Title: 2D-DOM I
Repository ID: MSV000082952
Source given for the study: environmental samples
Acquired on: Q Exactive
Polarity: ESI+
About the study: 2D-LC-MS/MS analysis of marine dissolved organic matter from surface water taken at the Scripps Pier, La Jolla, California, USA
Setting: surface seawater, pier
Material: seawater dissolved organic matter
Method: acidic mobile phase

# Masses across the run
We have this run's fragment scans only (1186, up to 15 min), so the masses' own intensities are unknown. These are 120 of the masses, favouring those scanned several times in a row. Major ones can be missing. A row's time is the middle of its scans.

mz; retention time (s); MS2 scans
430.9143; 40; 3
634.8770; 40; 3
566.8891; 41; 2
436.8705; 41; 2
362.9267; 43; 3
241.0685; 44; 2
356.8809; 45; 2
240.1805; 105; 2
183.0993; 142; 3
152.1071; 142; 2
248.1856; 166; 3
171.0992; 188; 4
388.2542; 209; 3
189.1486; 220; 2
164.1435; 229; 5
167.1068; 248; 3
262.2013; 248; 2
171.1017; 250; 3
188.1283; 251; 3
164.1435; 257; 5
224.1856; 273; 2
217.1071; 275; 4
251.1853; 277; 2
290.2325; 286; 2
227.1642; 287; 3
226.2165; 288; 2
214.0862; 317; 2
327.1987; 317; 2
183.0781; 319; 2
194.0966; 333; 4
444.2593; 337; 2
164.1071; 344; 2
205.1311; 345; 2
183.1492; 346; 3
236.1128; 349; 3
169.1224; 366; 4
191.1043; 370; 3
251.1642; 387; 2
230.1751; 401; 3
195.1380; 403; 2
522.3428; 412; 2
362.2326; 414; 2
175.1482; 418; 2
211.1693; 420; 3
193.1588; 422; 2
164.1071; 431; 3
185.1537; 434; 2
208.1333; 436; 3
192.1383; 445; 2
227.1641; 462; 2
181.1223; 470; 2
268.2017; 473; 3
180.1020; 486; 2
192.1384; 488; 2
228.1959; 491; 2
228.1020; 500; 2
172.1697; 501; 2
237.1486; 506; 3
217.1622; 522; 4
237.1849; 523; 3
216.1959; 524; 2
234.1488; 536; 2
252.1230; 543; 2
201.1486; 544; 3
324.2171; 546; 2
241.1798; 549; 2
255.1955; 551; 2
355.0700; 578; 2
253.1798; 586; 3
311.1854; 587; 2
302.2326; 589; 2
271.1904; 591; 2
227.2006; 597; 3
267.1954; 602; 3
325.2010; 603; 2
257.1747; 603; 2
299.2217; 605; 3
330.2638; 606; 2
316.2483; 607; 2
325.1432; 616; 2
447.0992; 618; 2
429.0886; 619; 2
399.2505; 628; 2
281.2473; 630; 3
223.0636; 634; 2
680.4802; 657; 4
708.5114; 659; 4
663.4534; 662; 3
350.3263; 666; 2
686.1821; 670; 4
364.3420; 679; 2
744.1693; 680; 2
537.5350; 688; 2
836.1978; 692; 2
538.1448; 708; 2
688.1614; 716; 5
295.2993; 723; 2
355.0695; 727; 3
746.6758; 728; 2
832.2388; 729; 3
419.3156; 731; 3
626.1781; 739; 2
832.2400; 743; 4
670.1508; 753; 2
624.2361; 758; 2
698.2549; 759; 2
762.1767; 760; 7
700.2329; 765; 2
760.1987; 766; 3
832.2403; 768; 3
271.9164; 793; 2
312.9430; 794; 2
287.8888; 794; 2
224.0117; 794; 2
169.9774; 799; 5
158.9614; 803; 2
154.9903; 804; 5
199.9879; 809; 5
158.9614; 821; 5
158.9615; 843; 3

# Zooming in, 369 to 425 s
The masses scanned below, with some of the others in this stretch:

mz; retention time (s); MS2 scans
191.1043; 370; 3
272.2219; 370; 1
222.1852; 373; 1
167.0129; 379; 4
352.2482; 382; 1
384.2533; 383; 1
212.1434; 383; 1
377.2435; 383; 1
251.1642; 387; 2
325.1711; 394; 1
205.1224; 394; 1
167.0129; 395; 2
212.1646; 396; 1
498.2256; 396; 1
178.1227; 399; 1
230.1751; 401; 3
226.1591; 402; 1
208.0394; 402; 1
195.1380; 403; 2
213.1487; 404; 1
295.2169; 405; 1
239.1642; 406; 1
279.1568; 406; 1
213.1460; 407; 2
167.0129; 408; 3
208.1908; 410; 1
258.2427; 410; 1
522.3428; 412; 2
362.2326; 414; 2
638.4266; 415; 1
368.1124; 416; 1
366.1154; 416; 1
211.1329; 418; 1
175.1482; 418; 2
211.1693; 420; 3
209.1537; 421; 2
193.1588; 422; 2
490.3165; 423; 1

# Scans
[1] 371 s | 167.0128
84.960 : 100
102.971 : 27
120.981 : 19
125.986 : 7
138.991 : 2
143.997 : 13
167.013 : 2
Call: Reads as inorganic or metal-containing ion. Estimated probability 0.80.

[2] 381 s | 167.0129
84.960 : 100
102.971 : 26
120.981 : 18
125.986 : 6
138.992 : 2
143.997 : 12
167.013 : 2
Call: Reads as inorganic or metal-containing ion. Estimated probability 0.80.

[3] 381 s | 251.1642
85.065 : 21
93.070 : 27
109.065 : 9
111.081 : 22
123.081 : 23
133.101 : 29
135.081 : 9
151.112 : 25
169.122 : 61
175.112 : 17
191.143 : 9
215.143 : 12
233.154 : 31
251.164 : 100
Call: The ion is C15H23O3+. Estimated probability 1.00.
Peaks:
85.065 = C5H9O+ loss of C10H14O2
93.070 = C7H9+ loss of C8H14O3
109.065 = C7H9O+ loss of C8H14O2
111.081 = C7H11O+ loss of C8H12O2
123.081 = C8H11O+ loss of C7H12O2
133.101 = C10H13+ loss of C5H10O3
135.081 = C9H11O+ loss of C6H12O2
151.112 = C10H15O+ loss of C5H8O2
169.122 = C10H17O2+ loss of C5H6O
175.112 = C12H15O+ loss of C3H8O2
191.143 = C13H19O+ loss of C2H4O2
215.143 = C15H19O+ loss of 2 H2O
233.154 = C15H21O2+ loss of H2O
251.164 = C15H23O3+ precursor

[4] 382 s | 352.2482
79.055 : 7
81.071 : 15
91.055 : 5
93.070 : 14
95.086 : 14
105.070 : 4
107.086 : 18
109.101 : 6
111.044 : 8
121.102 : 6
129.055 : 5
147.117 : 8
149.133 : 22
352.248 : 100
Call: Level 3: related to FA 18:3 amide of glycine, with +O (+15.9949 Da). (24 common, 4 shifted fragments) So [M+H]+ of C20H33NO4. The link is tentative.
Peaks:
79.055 = C6H7+
81.071 = C6H9+
91.055 = C7H7+
93.070 = C7H9+
95.086 = C7H11+
105.070 = C8H9+
107.086 = C8H11+
109.101 = C8H13+
111.044 = C6H7O2+
121.102 = C9H13+
147.117 = C11H15+
149.133 = C11H17+
352.248 = C20H34NO4+ precursor

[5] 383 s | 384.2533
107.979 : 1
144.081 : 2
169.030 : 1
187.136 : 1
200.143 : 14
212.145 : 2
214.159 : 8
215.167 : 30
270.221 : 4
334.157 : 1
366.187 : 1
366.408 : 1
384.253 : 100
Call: The ion is C24H34NO3+. Estimated probability 0.91.
Peaks:
144.081 = C10H10N+
200.143 = C14H18N+ loss of C10H16O3
212.145 = C15H18N+ loss of C9H16O3
214.159 = C15H20N+ loss of C9H14O3
215.167 = C15H21N+•
270.221 = C19H28N+ loss of C5H6O3
384.253 = C24H34NO3+ precursor

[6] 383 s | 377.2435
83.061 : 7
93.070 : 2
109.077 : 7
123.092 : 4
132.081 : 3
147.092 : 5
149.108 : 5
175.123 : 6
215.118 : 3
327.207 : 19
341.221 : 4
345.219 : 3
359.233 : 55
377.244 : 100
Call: Ion C21H33N2O4+, likely [M+H]+ of C21H32N2O4; structure open. Estimated probability 0.94.
Peaks:
83.061 = C4H7N2+
109.077 = C6H9N2+
123.092 = C7H11N2+
132.081 = C9H10N+
147.092 = C9H11N2+
149.108 = C9H13N2+
175.123 = C11H15N2+
215.118 = C13H15N2O+ loss of C8H18O3
327.207 = C20H27N2O2+
345.219 = C20H29N2O3+ loss of CH4O
359.233 = C21H31N2O3+ loss of H2O
377.244 = C21H33N2O4+ precursor

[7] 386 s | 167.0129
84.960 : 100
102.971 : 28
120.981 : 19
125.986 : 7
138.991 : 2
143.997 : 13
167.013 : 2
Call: Reads as inorganic or metal-containing ion. Estimated probability 0.80.

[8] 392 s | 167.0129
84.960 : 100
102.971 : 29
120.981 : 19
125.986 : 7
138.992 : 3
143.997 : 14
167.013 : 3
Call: Reads as inorganic or metal-containing ion. Estimated probability 0.80.

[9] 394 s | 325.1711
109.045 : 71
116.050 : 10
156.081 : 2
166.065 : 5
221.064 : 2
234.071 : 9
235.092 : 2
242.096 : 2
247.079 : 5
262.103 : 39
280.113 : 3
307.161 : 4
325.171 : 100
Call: [M+H]+ of Citalopram (C20H21FN2O); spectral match. CN(C)CCCC1(c2ccc(F)cc2)OCc2cc(C#N)ccc21.
Peaks:
109.045 = C7H6F+ fluorobenzyl
116.050 = C8H6N+
156.081 = C11H10N+ loss of C9H12FNO
166.065 = C12H8N+ loss of C8H14FNO
235.092 = C17H12F+ loss of C3H10N2O
262.103 = C18H13FN+
280.113 = C18H15FNO+ loss of C2H7N
307.161 = C20H20FN2+ loss of H2O
325.171 = C20H22FN2O+ precursor

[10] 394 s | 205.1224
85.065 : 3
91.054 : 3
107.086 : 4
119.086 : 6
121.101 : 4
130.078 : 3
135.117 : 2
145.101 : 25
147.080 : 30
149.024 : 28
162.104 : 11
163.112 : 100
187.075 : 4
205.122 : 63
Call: The ion is C13H17O2+. Estimated probability 0.99.
Peaks:
119.086 = C9H11+ loss of C4H6O2
145.101 = C11H13+ loss of C2H4O2
147.080 = C10H11O+ loss of C3H6O
162.104 = C11H14O+•
163.112 = C11H15O+ loss of C2H2O
205.122 = C13H17O2+ precursor

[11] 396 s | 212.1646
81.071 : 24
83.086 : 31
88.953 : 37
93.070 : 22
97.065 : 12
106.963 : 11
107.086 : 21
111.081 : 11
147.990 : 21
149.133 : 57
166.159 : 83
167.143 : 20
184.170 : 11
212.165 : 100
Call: The ion is C12H22NO2+. Estimated probability 1.00.
Candidates, with the chance of each:
azacyclotridecane-2,13-dione, O=C1CCCCCCCCCCC(=O)N1 as [M+H]+, p=16%
12-amino-12-oxododecanoic acid, NC(=O)CCCCCCCCCCC(=O)O as [M+H-H2O]+ (in silico), p=9%
other, p=75%
Peaks:
81.071 = C6H9+ loss of C6H13NO2
83.086 = C6H11+ loss of C6H11NO2
93.070 = C7H9+ loss of C5H13NO2
97.065 = C6H9O+ loss of C6H13NO
107.086 = C8H11+ loss of C4H11NO2
111.081 = C7H11O+ loss of C5H11NO
149.133 = C11H17+ loss of CH5NO2
166.159 = C11H20N+ loss of CH2O2
167.143 = C11H19O+ loss of CH3NO
184.170 = C11H22NO+ loss of CO
212.165 = C12H22NO2+ precursor

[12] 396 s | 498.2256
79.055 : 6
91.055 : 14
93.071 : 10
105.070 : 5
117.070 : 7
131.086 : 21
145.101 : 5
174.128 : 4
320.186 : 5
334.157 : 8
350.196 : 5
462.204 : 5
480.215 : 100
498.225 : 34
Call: Losses from the precursor: H2O to 480.215. Tentative formulas, best first: C24H37NO8P+, score 0.77; C29H33NNaO5+, score 0.13. Top candidate: [M+H]+ of C24H36NO8P. Under C24H37NO8P+: fragment formulas: 480.215 C24H35NO7P+, 462.204 C24H33NO6P+, 334.157 C18H25NO3P+, 320.186 C18H26NO4+, 174.128 C12H16N+, 145.101 C11H13+, 131.086 C10H11+, 117.070 C9H9+, 105.070 C8H9+, 93.071 C7H9+, 91.055 C7H7+, 79.055 C6H7+. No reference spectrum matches.

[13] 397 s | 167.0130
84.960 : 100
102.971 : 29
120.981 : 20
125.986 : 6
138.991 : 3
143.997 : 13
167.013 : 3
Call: Reads as inorganic or metal-containing ion. Estimated probability 0.80.

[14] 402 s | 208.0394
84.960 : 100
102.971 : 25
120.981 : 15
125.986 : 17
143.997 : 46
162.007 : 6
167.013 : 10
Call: Probably not a sample metabolite as such: calcium adduct ion, CaC7H10N3O2+. Estimated probability 0.80.

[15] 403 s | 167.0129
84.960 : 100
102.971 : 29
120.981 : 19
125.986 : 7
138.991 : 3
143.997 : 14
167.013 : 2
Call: Reads as inorganic or metal-containing ion. Estimated probability 0.80.

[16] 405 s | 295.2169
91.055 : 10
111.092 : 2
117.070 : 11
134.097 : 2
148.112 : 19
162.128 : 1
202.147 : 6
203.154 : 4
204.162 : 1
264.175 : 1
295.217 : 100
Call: The ion is C20H27N2+. Estimated probability 1.00.
Peaks:
91.055 = C7H7+
111.092 = C6H11N2+ loss of C14H16
117.070 = C9H9+ loss of C11H18N2
134.097 = C9H12N+ loss of C11H15N
148.112 = C10H14N+ loss of C10H13N
162.128 = C11H16N+ loss of C9H11N
202.147 = C13H18N2+•
203.154 = C13H19N2+ loss of C7H8
295.217 = C20H27N2+ precursor

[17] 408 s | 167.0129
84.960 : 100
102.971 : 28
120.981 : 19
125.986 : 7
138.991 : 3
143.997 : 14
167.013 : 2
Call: Reads as inorganic or metal-containing ion. Estimated probability 0.80.

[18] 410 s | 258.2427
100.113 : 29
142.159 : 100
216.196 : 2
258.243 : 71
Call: Ion C15H32NO2+, likely [M+H]+ of C15H31NO2; structure open. Estimated probability 0.93.
Peaks:
100.113 = C6H14N+ loss of C9H18O2
142.159 = C9H20N+ loss of C6H12O2
258.243 = C15H32NO2+ precursor

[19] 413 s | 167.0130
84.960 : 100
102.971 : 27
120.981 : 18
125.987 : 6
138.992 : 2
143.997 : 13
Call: Reads as inorganic or metal-containing ion. Estimated probability 0.80.

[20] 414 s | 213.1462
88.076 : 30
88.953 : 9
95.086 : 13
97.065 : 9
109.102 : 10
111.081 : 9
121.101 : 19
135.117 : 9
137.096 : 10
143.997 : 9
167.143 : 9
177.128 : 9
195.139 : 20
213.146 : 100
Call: The ion is C10H22NaO3+. This ion alone may not settle the call.

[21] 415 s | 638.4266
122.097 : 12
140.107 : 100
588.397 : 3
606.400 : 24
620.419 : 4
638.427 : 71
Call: Formula C35H59NO9 ([M+H]+), rings plus double bonds: 7. No structure assigned.
Peaks:
122.097 = C8H12N+
140.107 = C8H14NO+
606.400 = C34H56NO8+ loss of CH4O
638.427 = C35H60NO9+ precursor

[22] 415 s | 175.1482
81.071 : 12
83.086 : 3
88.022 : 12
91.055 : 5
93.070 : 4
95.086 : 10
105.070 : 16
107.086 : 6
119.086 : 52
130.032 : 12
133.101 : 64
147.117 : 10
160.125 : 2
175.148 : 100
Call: The ion is C13H19+. Estimated probability 1.00.
Candidates for C13H20O [M+H-H2O]+, with the chance of each:
2,5,5-trimethyl-1,3,6,7-tetrahydronaphthalen-2-ol, CC1(O)CC=C2C(=CCCC2(C)C)C1, p=12%
CC1=CC2=CC(O)CC(C)(C)C2CC1 (in silico), p=3%
other, p=85%
Peaks:
81.071 = C6H9+ loss of C7H10
91.055 = C7H7+ loss of C6H12
93.070 = C7H9+ loss of C6H10
95.086 = C7H11+ loss of C6H8
105.070 = C8H9+ loss of C5H10
107.086 = C8H11+ loss of C5H8
119.086 = C9H11+ loss of C4H8
133.101 = C10H13+ loss of C3H6
147.117 = C11H15+ loss of C2H4
175.148 = C13H19+ precursor

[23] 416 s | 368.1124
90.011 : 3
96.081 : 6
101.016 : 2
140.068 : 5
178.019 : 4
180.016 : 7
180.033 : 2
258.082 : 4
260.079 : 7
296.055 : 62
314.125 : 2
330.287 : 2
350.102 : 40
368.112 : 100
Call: Losses from the precursor: H2O to 350.102. Small ions: 96.081 C6H10N+. No confident formula. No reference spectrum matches.

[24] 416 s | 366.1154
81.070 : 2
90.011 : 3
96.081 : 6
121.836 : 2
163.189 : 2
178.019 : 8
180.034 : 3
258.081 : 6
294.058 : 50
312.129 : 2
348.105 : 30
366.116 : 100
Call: Losses from the precursor: H2O to 348.105. Small ions: 96.081 C6H10N+. No confident formula. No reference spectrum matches.

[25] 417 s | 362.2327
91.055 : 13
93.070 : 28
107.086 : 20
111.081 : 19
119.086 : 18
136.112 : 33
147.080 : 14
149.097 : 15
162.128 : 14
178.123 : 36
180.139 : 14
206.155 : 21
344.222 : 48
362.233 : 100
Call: Ion C21H32NO4+, likely [M+H]+ of C21H31NO4; structure open. Estimated probability 0.82.
Peaks:
91.055 = C7H7+
93.070 = C7H9+
107.086 = C8H11+
111.081 = C7H11O+
119.086 = C9H11+
136.112 = C9H14N+
147.080 = C10H11O+
149.097 = C10H13O+
162.128 = C11H16N+
178.123 = C11H16NO+ loss of C10H16O3
180.139 = C11H18NO+ loss of C10H14O3
206.155 = C13H20NO+ loss of C8H12O3
344.222 = C21H30NO3+ loss of H2O
362.233 = C21H32NO4+ precursor

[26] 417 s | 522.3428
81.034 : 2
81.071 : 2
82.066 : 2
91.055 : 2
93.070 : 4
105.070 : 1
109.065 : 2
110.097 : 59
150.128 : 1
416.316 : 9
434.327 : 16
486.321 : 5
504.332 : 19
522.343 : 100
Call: The ion is C29H48NO7+. Estimated probability 0.99.
Peaks:
93.070 = C7H9+
110.097 = C7H12N+
416.316 = C26H42NO3+ loss of C3H6O4
434.327 = C26H44NO4+ loss of C3H4O3
486.321 = C29H44NO5+ loss of 2 H2O
504.332 = C29H46NO6+ loss of H2O
522.343 = C29H48NO7+ precursor

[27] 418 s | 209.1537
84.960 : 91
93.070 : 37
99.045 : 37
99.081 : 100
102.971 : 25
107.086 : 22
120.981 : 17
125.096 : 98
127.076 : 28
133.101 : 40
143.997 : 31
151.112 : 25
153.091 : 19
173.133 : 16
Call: Ion C13H21O2+, likely [M+H]+ of C13H20O2; structure open. A better scan would help confirm this. Estimated probability 0.75.
Candidates for C13H20O2 [M+H]+, with the chance of each:
CC(=O)C=CC12OC1(C)CCCC2(C)C, p=9%
CC(=O)C=CC1C(C)=CC(O)CC1(C)C, p=5%
other, p=86%
Peaks:
93.070 = C7H9+ loss of C6H12O2
99.045 = C5H7O2+ loss of C8H14
99.081 = C6H11O+ loss of C7H10O
107.086 = C8H11+ loss of C5H10O2
125.096 = C8H13O+ loss of C5H8O
127.076 = C7H11O2+ loss of C6H10
133.101 = C10H13+ loss of C3H8O2
151.112 = C10H15O+ loss of C3H6O
153.091 = C9H13O2+ loss of C4H8
173.133 = C13H17+ loss of 2 H2O

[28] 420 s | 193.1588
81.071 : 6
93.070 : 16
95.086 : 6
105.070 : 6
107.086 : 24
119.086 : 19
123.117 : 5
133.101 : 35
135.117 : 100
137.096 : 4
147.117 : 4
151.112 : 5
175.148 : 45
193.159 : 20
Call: Ion C13H21O+, likely [M+H]+ of C13H20O; structure open. Estimated probability 0.79.
Candidates for C13H20O [M+H]+, with the chance of each:
Ionone, CC(=O)C=CC1C(C)=CCCC1(C)C, p=10%
1-(3-methyl-6-prop-1-en-2-ylcyclohex-2-en-1-yl)propan-2-one, C=C(C)C1CCC(C)=CC1CC(C)=O, p=5%
pseudoionone, CC(=O)C=CC=C(C)CCC=C(C)C, p=4%
other, p=81%
Peaks:
81.071 = C6H9+ loss of C7H12O
93.070 = C7H9+ loss of C6H12O
95.086 = C7H11+ loss of C6H10O
105.070 = C8H9+ loss of C5H12O
107.086 = C8H11+ loss of C5H10O
119.086 = C9H11+ loss of C4H10O
123.117 = C9H15+ loss of C4H6O
133.101 = C10H13+ loss of C3H8O
135.117 = C10H15+ loss of C3H6O
151.112 = C10H15O+ loss of C3H6
175.148 = C13H19+ loss of H2O
193.159 = C13H21O+ precursor

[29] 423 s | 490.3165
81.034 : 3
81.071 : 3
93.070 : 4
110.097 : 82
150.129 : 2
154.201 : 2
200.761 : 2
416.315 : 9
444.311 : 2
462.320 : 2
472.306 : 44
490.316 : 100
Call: The ion is C28H44NO6+. Estimated probability 1.00.
Peaks:
93.070 = C7H9+
110.097 = C7H12N+
472.306 = C28H42NO5+ loss of H2O
490.316 = C28H44NO6+ precursor

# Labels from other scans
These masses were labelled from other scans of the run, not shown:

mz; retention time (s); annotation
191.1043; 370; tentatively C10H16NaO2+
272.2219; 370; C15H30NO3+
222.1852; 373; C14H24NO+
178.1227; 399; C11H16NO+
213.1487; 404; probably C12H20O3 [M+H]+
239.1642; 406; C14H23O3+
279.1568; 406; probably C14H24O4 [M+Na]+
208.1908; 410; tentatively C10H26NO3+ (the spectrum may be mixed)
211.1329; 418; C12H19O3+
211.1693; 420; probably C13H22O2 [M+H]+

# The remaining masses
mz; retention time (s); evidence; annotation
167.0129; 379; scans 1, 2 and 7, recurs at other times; probably an inorganic or metal-containing ion (perhaps background, or a peak's tail)
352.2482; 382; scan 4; probably C20H33NO4 [M+H]+
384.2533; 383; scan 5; C24H34NO3+
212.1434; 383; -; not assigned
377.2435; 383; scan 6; probably C21H32N2O4 [M+H]+
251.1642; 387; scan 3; C15H23O3+
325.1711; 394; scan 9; putatively Citalopram, C20H21FN2O [M+H]+
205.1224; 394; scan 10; C13H17O2+
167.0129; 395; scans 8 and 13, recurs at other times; probably an inorganic or metal-containing ion (perhaps background, or a peak's tail)
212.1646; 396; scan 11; C12H22NO2+
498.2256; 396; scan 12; not assigned
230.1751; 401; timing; probably [M+NH4]+ of the molecule that gives 213.1487 (C12H20O3)
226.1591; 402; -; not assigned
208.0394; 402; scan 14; probably a calcium adduct ion
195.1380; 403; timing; probably [M+H-H2O]+ of the molecule that gives 213.1487 (C12H20O3)
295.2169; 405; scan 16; C20H27N2+
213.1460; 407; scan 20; probably C10H22NaO3+
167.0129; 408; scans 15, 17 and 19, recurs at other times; probably an inorganic or metal-containing ion (perhaps background, or a peak's tail)
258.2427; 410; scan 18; probably C15H31NO2 [M+H]+
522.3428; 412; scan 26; C29H48NO7+
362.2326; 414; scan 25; probably C21H31NO4 [M+H]+
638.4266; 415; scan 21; probably C35H59NO9 [M+H]+
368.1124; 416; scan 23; not assigned
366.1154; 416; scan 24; not assigned
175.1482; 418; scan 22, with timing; probably [M+H-2H2O]+ of the molecule that gives 211.1693 (C13H22O2)
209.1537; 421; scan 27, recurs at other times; probably C13H20O2 [M+H]+ (perhaps background, or a peak's tail)
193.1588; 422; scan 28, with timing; probably [M+H-H2O]+ of the molecule that gives 211.1693 (C13H22O2)
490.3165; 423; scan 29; C28H44NO6+

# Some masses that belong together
- At 404 s, 3 masses probably come from one molecule, C12H20O3: 213.1487 [M+H]+, 230.1751 [M+NH4]+ and 195.1380 [M+H-H2O]+.
- At 420 s, 3 masses probably come from one molecule, C13H22O2: 211.1693 [M+H]+, 193.1588 [M+H-H2O]+ and 175.1482 [M+H-2H2O]+.